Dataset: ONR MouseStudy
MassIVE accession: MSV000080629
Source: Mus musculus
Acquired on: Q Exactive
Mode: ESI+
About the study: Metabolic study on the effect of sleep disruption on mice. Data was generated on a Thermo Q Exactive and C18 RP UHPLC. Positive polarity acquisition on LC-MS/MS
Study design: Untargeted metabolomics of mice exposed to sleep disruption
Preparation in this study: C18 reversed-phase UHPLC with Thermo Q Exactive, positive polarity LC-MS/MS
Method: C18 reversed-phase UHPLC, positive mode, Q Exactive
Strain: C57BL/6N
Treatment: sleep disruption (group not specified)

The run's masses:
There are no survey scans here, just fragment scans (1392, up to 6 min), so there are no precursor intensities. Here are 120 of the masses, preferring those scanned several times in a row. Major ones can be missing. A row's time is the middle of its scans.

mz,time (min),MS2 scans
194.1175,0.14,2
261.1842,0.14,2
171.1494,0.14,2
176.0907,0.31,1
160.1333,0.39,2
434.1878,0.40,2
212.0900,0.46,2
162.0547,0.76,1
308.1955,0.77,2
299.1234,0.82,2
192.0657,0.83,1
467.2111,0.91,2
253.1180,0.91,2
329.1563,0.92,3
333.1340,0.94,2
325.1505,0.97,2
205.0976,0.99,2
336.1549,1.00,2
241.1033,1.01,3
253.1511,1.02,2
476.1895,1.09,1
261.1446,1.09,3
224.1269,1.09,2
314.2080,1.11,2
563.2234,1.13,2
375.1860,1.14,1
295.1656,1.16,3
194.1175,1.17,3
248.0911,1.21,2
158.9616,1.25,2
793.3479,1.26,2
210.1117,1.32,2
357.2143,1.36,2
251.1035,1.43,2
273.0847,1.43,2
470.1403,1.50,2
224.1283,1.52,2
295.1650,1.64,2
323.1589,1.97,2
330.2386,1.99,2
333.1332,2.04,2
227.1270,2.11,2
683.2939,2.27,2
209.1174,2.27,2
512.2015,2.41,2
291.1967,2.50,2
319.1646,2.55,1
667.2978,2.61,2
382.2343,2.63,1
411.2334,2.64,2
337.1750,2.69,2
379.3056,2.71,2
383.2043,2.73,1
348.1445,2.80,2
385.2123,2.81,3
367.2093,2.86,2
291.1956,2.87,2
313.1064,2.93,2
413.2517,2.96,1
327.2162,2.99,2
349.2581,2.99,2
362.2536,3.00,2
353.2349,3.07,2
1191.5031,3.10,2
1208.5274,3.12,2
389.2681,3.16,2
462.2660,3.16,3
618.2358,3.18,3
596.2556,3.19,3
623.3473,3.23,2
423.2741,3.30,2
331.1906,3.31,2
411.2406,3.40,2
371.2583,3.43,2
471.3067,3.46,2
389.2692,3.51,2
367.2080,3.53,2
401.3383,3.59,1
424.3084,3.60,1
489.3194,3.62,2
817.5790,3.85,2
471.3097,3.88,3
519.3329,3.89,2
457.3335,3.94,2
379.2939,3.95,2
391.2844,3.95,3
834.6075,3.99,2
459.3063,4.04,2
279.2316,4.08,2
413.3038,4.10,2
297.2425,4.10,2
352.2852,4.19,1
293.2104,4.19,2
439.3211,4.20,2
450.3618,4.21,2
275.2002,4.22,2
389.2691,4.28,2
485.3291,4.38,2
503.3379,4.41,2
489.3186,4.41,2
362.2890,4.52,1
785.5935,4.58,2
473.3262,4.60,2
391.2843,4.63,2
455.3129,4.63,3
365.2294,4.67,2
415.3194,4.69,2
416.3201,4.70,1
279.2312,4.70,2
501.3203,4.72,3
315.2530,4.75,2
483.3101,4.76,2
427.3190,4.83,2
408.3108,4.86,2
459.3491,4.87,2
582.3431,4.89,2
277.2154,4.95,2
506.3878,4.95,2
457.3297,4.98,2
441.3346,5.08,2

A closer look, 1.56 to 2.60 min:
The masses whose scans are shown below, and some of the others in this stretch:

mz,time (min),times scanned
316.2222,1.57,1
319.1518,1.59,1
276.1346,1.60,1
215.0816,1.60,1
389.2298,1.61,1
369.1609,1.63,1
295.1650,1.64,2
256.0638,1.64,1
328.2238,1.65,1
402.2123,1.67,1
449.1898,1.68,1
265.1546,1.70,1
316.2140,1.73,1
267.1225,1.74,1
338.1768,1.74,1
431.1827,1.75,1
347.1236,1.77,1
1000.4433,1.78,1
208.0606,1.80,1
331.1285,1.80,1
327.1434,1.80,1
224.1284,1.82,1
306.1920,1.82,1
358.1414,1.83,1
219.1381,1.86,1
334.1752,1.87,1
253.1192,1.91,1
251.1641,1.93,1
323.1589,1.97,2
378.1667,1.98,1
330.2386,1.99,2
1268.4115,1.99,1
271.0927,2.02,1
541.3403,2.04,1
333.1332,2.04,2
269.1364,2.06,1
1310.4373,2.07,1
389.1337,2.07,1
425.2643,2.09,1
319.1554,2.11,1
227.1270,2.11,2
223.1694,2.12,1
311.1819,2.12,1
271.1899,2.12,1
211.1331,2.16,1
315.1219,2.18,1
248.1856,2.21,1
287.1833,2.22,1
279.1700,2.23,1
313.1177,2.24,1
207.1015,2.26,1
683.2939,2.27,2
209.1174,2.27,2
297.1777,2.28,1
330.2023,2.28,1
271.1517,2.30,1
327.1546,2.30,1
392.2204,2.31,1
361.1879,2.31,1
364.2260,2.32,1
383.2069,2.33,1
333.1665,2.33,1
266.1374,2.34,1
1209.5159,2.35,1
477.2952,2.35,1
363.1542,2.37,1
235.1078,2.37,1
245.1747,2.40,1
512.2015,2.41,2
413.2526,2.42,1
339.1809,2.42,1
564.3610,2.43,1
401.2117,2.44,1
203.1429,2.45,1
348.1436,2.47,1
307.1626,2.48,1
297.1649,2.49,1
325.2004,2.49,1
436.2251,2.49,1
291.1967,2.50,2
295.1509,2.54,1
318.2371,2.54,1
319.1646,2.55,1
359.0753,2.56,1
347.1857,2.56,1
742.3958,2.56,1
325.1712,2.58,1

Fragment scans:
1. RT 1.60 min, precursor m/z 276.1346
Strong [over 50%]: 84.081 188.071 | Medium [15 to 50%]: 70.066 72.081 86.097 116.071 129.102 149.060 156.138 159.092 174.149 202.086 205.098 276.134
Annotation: Tentatively Alanyl-tryptophan, CC(N)C(=O)NC(Cc1c[nH]c2ccccc12)C(=O)O or a related isomer (C14H17N3O3, [M+H]+).
Peak assignments:
  276.134: C14H18N3O3+ precursor
  205.098: C11H13N2O2+ loss of C3H5NO
  202.086: C12H12NO2+ loss of C2H6N2O
  188.071: C11H10NO2+ loss of C3H8N2O
  159.092: C10H11N2+
  149.060: C9H9O2+
  129.102: C6H13N2O+
  116.071: C5H10NO2+
  86.097: C5H12N+
  84.081: C5H10N+
  72.081: C4H10N+
  70.066: C4H8N+

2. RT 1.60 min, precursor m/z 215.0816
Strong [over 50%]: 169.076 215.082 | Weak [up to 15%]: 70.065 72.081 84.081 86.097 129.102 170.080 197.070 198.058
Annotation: Likely formula C12H10N2O2 ([M+H]+, ion C12H11N2O2+).
Peak assignments:
  215.082: C12H11N2O2+ precursor
  169.076: C11H9N2+ loss of CH2O2
Structure candidates for C12H10N2O2 [M+H]+, most likely first:
  4,9-dihydro-3H-pyrido[3,4-b]indole-3-carboxylic acid, O=C(O)C1Cc2c([nH]c3ccccc23)C=N1: 0.48
  none of these: 0.52

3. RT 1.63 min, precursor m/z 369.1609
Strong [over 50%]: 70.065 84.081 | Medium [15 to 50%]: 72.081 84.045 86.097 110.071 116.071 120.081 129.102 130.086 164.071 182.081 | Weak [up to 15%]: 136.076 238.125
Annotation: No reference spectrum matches. Formula candidates: C21H22FN2O3+ 0.23. Small ions: 120.081 C8H10N+, 116.071 C5H10NO2+, 86.097 C5H12N+, 84.081 C5H10N+, 84.045 C4H6NO+, 72.081 C4H10N+, 70.065 C4H8N+. Often a marker: 120.081 (phenylalanine immonium), 86.097 (leucine or isoleucine immonium), 84.081 (lysine or pipecolate immonium); isomers are possible.

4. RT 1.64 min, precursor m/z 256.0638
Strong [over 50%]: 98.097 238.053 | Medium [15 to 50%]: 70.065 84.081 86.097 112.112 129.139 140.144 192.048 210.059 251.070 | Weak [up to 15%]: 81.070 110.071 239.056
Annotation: Likely formula C11H13NO4S ([M+H]+, ion C11H14NO4S+).

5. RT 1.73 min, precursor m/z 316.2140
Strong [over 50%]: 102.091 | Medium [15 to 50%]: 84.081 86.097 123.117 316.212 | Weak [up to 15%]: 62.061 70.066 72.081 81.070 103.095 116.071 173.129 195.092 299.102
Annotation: Likely formula C16H29NO5 ([M+H]+, ion C16H30NO5+). Likely class: Fatty Acyls.
Peak assignments:
  316.212: C16H30NO5+ precursor
  123.117: C9H15+
  116.071: C5H10NO2+
  102.091: C5H12NO+
  86.097: C5H12N+
  84.081: C5H10N+
  81.070: C6H9+
  72.081: C4H10N+
  70.066: C4H8N+
  62.061: C2H8NO+
Structure candidates for C16H29NO5 [M+H]+, most likely first:
  COC(=O)CCC(=O)OCCN1C(C)(C)CC(O)CC1(C)C: 0.10
  CC1(C)CC(OC(=O)CCCC(=O)O)CC(C)(C)N1CCO (in silico): 0.04
  COC(=O)CCC(=O)OC1CC(C)(C)N(CCO)C(C)(C)C1 (in silico): 0.04
  none of these: 0.82

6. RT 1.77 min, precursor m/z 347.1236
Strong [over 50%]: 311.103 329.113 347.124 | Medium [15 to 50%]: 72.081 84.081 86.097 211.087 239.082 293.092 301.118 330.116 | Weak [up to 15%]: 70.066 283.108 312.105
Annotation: Ion formula probably C17H19N2O6+.
Peak assignments:
  347.124: C17H19N2O6+ precursor
  329.113: C17H17N2O5+ loss of H2O
  311.103: C17H15N2O4+ loss of 2 H2O
  301.118: C16H17N2O4+ loss of CH2O2
  293.092: C17H13N2O3+ loss of 3 H2O
  283.108: C16H15N2O3+ loss of CH2O2 + H2O
  239.082: C14H11N2O2+
  211.087: C13H11N2O+
  86.097: C5H12N+
  84.081: C5H10N+
  72.081: C4H10N+
  70.066: C4H8N+
Structure candidates for C17H18N2O6 [M+H]+, most likely first:
  O=C(O)c1cc2c([nH]c3ccccc32)c(C(O)CC(O)C(O)CO)n1 (in silico): 0.11
  none of these: 0.89

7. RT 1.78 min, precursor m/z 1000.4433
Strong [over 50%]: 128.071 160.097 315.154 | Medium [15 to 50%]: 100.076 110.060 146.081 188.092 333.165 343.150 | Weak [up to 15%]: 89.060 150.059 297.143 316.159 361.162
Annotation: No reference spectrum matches. No confident formula. Small ions: 146.081 C6H12NO3+, 89.060 C4H9O2+.

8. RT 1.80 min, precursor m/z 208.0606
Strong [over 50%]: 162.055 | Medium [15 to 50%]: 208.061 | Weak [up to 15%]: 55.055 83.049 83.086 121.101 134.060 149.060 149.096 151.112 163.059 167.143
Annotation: Likely formula C10H9NO4 ([M+H]+, ion C10H10NO4+).
Peak assignments:
  208.061: C10H10NO4+ precursor
  162.055: C9H8NO2+ loss of CH2O2

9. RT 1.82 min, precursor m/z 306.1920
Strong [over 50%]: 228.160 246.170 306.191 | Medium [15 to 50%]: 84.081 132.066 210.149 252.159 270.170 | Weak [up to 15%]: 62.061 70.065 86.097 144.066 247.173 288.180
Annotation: Likely formula C14H27NO6 ([M+H]+, ion C14H28NO6+).
Peak assignments:
  306.191: C14H28NO6+ precursor
  288.180: C14H26NO5+ loss of H2O
  270.170: C14H24NO4+ loss of 2 H2O
  252.159: C14H22NO3+ loss of 3 H2O
  246.170: C12H24NO4+ loss of C2H4O2
  228.160: C12H22NO3+ loss of C2H6O3
  210.149: C12H20NO2+
  144.066: C6H10NO3+
  132.066: C5H10NO3+
  86.097: C5H12N+
  84.081: C5H10N+
  70.065: C4H8N+
  62.061: C2H8NO+

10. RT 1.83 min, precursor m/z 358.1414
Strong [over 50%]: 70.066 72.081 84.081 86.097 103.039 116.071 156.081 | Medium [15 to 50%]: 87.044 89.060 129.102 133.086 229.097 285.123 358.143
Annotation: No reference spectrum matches. No confident formula. Mass differences fit C5H7NO3 to 229.097. Small ions: 156.081 C11H10N+, 116.071 C5H10NO2+, 103.039 C4H7O3+, 89.060 C4H9O2+, 87.044 C4H7O2+, 86.097 C5H12N+, 84.081 C5H10N+, 72.081 C4H10N+, 70.066 C4H8N+. Often a marker: 89.060 (polyethylene glycol unit), 86.097 (leucine or isoleucine immonium), 84.081 (lysine or pipecolate immonium); isomers are possible.

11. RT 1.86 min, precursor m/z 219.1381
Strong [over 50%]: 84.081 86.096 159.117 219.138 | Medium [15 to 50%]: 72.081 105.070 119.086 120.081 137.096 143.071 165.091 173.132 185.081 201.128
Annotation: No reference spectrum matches. No confident formula. Mass differences fit H2O to 201.128, CH2O2 to 173.132, C2H4O2 to 159.117. Small ions: 159.117 C12H15+, 119.086 C9H11+, 105.070 C8H9+, 86.096 C5H12N+, 84.081 C5H10N+, 72.081 C4H10N+. Often a marker: 86.096 (leucine or isoleucine immonium), 84.081 (lysine or pipecolate immonium); isomers are possible.

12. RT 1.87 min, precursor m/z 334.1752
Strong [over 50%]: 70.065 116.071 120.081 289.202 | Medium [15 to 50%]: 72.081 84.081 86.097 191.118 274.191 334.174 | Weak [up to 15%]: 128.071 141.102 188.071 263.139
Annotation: Composition C17H24N3O4+; not identified further.
Peak assignments:
  334.174: C17H24N3O4+ precursor
  263.139: C14H19N2O3+ loss of C3H5NO
  191.118: C11H15N2O+
  188.071: C11H10NO2+
  141.102: C7H13N2O+
  128.071: C6H10NO2+
  120.081: C8H10N+
  116.071: C5H10NO2+
  86.097: C5H12N+
  84.081: C5H10N+
  72.081: C4H10N+
  70.065: C4H8N+

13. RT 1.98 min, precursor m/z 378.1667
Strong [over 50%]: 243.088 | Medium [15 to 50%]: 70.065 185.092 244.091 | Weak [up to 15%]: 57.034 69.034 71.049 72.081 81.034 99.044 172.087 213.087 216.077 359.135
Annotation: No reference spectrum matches. Formula candidates: C18H24N3O6+ 0.13. Small ions: 70.065 C4H8N+, 57.034 C3H5O+. Often a marker: 70.065 (proline immonium); isomers are possible.

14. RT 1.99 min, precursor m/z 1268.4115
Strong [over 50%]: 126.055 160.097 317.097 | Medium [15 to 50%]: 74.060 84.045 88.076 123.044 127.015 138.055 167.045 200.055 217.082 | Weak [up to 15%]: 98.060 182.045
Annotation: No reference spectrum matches. No confident formula. Small ions: 88.076 C4H10NO+, 84.045 C4H6NO+, 74.060 C3H8NO+. Often a marker: 84.045 (glutamate or glutamine fragment); isomers are possible.

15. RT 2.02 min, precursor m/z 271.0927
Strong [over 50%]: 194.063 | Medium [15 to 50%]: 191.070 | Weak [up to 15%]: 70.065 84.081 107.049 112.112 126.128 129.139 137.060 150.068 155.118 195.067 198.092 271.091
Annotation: Ion formula probably C14H16NaO4+. Another ion of the same compound would help confirm this. Much of the strong signal is not assigned to this ion.

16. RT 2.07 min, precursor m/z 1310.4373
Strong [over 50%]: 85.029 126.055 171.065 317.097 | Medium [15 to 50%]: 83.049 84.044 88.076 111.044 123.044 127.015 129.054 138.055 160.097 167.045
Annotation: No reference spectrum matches. No confident formula. Small ions: 88.076 C4H10NO+, 85.029 C4H5O2+, 84.044 C4H6NO+. Often a marker: 84.044 (glutamate or glutamine fragment); isomers are possible.

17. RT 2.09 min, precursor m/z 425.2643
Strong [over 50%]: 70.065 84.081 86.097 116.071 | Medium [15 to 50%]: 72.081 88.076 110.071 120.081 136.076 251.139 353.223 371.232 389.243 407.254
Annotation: Likely formula C22H36N2O6 ([M+H]+, ion C22H37N2O6+).
Peak assignments:
  407.254: C22H35N2O5+ loss of H2O
  389.243: C22H33N2O4+ loss of 2 H2O
  371.232: C22H31N2O3+ loss of 3 H2O
  353.223: C22H29N2O2+
  251.139: C13H19N2O3+
  136.076: C8H10NO+
  120.081: C8H10N+
  116.071: C5H10NO2+
  88.076: C4H10NO+
  86.097: C5H12N+
  84.081: C5H10N+
  72.081: C4H10N+
  70.065: C4H8N+

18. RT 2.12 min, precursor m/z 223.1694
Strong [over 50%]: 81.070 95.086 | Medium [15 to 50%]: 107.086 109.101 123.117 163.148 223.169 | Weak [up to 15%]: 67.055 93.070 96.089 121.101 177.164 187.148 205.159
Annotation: Likely formula C14H22O2 ([M+H]+, ion C14H23O2+).
Peak assignments:
  223.169: C14H23O2+ precursor
  205.159: C14H21O+ loss of H2O
  187.148: C14H19+ loss of 2 H2O
  177.164: C13H21+ loss of CH2O2
  163.148: C12H19+ loss of C2H4O2
  123.117: C9H15+
  109.101: C8H13+
  107.086: C8H11+
  95.086: C7H11+
  93.070: C7H9+
  81.070: C6H9+
  67.055: C5H7+

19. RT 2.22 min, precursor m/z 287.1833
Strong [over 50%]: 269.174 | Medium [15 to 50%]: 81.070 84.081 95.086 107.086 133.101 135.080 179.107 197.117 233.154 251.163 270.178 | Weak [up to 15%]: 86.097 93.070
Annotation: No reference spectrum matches. No confident formula. Mass differences fit H2O to 269.174, 2 H2O to 251.163. Small ions: 107.086 C8H11+, 95.086 C7H11+, 93.070 C7H9+, 86.097 C5H12N+, 84.081 C5H10N+, 81.070 C6H9+. Often a marker: 84.081 (lysine or pipecolate immonium); isomers are possible.

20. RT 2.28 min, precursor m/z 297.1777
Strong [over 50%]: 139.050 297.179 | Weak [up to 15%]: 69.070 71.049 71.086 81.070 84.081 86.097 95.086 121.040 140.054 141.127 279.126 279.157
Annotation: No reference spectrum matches. No confident formula. Small ions: 84.081 C5H10N+, 81.070 C6H9+.

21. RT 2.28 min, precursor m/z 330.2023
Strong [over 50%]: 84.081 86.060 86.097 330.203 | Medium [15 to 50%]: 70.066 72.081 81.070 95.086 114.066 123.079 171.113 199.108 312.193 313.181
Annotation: Ion formula probably C15H28N3O5+.
Peak assignments:
  330.203: C15H28N3O5+ precursor
  312.193: C15H26N3O4+ loss of H2O
  199.108: C9H15N2O3+
  171.113: C8H15N2O2+
  114.066: C4H8N3O+
  95.086: C7H11+
  86.097: C5H12N+
  86.060: C4H8NO+
  84.081: C5H10N+
  81.070: C6H9+
  72.081: C4H10N+
  70.066: C4H8N+

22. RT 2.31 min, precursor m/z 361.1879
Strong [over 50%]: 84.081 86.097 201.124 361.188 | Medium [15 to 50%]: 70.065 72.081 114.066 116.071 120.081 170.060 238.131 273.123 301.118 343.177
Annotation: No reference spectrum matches. Formula candidates: C18H25N4O4+ 0.26. Mass differences fit H2O to 343.177. Small ions: 120.081 C8H10N+, 116.071 C5H10NO2+, 86.097 C5H12N+, 84.081 C5H10N+, 72.081 C4H10N+, 70.065 C4H8N+. Often a marker: 120.081 (phenylalanine immonium), 86.097 (leucine or isoleucine immonium), 84.081 (lysine or pipecolate immonium); isomers are possible.

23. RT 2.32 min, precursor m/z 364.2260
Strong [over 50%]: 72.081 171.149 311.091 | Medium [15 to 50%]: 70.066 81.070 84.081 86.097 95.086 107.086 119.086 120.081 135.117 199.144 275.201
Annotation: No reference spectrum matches. No confident formula. Small ions: 135.117 C10H15+, 120.081 C8H10N+, 119.086 C9H11+, 107.086 C8H11+, 95.086 C7H11+, 86.097 C5H12N+, 84.081 C5H10N+, 81.070 C6H9+, 72.081 C4H10N+, 70.066 C4H8N+. Often a marker: 120.081 (phenylalanine immonium), 86.097 (leucine or isoleucine immonium), 84.081 (lysine or pipecolate immonium); isomers are possible.

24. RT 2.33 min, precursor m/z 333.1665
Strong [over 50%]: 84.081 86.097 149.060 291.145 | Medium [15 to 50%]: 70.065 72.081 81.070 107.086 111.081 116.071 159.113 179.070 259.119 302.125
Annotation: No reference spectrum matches. Formula candidates: C14H25N2O7+ 0.13. Mass differences fit CH5N to 302.125. Small ions: 116.071 C5H10NO2+, 107.086 C8H11+, 86.097 C5H12N+, 84.081 C5H10N+, 81.070 C6H9+, 72.081 C4H10N+, 70.065 C4H8N+. Often a marker: 86.097 (leucine or isoleucine immonium), 84.081 (lysine or pipecolate immonium), 70.065 (proline immonium); isomers are possible.

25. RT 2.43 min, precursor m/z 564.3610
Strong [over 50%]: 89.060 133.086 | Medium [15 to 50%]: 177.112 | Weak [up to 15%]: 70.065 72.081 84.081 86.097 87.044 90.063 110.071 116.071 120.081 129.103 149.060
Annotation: Composition C24H54NO13+; not identified further.
Peak assignments:
  177.112: C8H17O4+
  89.060: C4H9O2+
  87.044: C4H7O2+

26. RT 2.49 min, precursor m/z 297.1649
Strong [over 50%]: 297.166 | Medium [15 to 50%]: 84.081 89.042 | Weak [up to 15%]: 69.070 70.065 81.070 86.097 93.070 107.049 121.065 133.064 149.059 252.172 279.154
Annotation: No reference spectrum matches. Formula candidates: C15H25N2O2S+ 0.39. Mass differences fit H2O to 279.154. Small ions: 93.070 C7H9+, 86.097 C5H12N+, 84.081 C5H10N+, 81.070 C6H9+, 70.065 C4H8N+, 69.070 C5H9+. Often a marker: 86.097 (leucine or isoleucine immonium), 84.081 (lysine or pipecolate immonium), 70.065 (proline immonium); isomers are possible.

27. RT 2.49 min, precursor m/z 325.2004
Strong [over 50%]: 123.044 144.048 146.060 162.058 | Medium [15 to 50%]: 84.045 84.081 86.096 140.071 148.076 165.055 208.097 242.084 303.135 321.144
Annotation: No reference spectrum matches. No confident formula. Small ions: 86.096 C5H12N+, 84.081 C5H10N+, 84.045 C4H6NO+. Often a marker: 86.096 (leucine or isoleucine immonium), 84.081 (lysine or pipecolate immonium), 84.045 (glutamate or glutamine fragment); isomers are possible.

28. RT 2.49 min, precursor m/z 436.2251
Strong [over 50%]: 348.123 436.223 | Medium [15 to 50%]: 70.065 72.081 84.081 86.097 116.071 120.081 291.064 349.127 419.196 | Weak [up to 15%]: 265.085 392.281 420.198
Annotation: Likely formula C25H29N3O4 ([M+H]+, ion C25H30N3O4+).
Peak assignments:
  436.223: C25H30N3O4+ precursor
  419.196: C25H27N2O4+ loss of NH3
  348.123: C21H18NO4+ loss of C4H12N2
  120.081: C8H10N+
  116.071: C5H10NO2+
  86.097: C5H12N+
  84.081: C5H10N+
  72.081: C4H10N+
  70.065: C4H8N+
Structure candidates for C25H29N3O4 [M+H]+, most likely first:
  Cadabicine, O=C1C=Cc2ccc(O)c(c2)Oc2ccc(cc2)C=CC(=O)NCCCNCCCCN1: 0.22
  O=C1C=Cc2ccc(cc2)Oc2cc(ccc2O)C=CC(=O)NCCCNCCCCN1 (in silico): 0.06
  none of these: 0.72

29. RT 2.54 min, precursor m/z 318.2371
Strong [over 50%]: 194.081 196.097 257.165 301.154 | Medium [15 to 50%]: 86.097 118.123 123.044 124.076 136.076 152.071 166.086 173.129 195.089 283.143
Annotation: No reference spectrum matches. No confident formula. Small ions: 118.123 C6H16NO+, 86.097 C5H12N+. Often a marker: 86.097 (leucine or isoleucine immonium); isomers are possible.

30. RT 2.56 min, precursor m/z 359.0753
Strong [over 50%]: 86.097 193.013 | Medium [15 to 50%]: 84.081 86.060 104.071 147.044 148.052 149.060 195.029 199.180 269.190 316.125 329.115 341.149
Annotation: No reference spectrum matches. No confident formula. Small ions: 104.071 C4H10NO2+, 86.097 C5H12N+, 86.060 C4H8NO+, 84.081 C5H10N+. Often a marker: 86.097 (leucine or isoleucine immonium), 84.081 (lysine or pipecolate immonium); isomers are possible.

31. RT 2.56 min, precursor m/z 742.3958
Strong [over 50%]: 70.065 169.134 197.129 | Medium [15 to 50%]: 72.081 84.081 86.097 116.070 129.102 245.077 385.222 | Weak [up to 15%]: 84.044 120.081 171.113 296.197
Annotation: Likely formula C33H55N7O12 ([M+H]+, ion C33H56N7O12+).
Peak assignments:
  296.197: C15H26N3O3+
  197.129: C10H17N2O2+
  171.113: C8H15N2O2+
  169.134: C9H17N2O+
  129.102: C6H13N2O+
  120.081: C8H10N+
  116.070: C5H10NO2+
  86.097: C5H12N+
  84.081: C5H10N+
  84.044: C4H6NO+
  72.081: C4H10N+
  70.065: C4H8N+

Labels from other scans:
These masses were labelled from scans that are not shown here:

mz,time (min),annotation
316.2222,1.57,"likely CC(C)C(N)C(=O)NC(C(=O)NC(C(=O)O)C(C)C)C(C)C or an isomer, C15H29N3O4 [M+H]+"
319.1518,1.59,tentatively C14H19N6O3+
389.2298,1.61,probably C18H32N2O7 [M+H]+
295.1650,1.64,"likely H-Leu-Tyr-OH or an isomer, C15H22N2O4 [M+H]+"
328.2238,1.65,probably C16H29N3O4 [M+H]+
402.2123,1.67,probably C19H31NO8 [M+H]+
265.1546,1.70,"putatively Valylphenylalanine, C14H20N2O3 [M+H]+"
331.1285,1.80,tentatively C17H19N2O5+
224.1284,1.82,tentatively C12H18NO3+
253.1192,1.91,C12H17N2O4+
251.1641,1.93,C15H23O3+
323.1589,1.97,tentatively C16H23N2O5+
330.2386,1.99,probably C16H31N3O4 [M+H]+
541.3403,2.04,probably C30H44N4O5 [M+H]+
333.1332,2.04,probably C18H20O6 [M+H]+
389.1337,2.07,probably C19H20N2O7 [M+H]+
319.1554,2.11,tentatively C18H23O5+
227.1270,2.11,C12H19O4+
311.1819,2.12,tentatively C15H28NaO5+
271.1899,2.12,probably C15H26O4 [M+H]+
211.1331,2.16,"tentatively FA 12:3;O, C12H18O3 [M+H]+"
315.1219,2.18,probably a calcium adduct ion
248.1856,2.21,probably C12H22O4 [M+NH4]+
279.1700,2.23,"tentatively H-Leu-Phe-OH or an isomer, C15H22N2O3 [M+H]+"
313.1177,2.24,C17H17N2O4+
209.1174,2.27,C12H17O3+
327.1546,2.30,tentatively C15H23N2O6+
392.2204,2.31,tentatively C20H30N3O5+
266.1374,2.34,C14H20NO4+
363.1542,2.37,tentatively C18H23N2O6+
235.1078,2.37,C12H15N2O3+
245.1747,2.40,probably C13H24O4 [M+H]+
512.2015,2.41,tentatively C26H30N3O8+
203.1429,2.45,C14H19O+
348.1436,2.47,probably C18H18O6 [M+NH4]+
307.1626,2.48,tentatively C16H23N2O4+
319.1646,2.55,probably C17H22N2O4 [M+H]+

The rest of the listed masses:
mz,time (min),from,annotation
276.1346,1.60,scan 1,"tentatively Alanyl-tryptophan or an isomer, C14H17N3O3 [M+H]+"
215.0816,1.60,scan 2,probably C12H10N2O2 [M+H]+
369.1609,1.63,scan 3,unknown
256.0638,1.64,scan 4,probably C11H13NO4S [M+H]+
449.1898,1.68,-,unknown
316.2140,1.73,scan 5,probably C16H29NO5 [M+H]+
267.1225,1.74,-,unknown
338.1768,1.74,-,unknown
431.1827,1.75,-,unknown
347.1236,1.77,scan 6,tentatively C17H19N2O6+
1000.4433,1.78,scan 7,unknown
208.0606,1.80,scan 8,probably C10H9NO4 [M+H]+
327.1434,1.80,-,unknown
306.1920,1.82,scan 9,probably C14H27NO6 [M+H]+
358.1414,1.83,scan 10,unknown
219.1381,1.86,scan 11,unknown
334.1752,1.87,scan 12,C17H24N3O4+
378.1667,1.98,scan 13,unknown
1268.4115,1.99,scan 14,unknown
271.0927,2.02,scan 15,tentatively C14H16NaO4+ (the spectrum may be mixed)
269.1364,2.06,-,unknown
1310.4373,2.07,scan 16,unknown
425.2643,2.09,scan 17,probably C22H36N2O6 [M+H]+
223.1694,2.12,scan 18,probably C14H22O2 [M+H]+
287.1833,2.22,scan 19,unknown
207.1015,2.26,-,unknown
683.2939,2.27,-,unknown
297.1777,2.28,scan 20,unknown
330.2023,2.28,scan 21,tentatively C15H28N3O5+
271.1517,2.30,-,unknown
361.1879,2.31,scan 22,unknown
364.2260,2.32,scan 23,unknown
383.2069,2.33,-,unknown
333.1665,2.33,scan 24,unknown
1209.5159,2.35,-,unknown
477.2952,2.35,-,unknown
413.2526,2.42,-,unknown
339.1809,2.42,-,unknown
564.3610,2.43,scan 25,C24H54NO13+
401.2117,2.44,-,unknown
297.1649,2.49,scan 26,unknown
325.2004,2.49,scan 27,unknown
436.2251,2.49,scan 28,probably C25H29N3O4 [M+H]+
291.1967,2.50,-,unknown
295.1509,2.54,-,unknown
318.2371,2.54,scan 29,unknown
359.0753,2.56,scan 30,unknown
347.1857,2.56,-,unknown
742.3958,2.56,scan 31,probably C33H55N7O12 [M+H]+
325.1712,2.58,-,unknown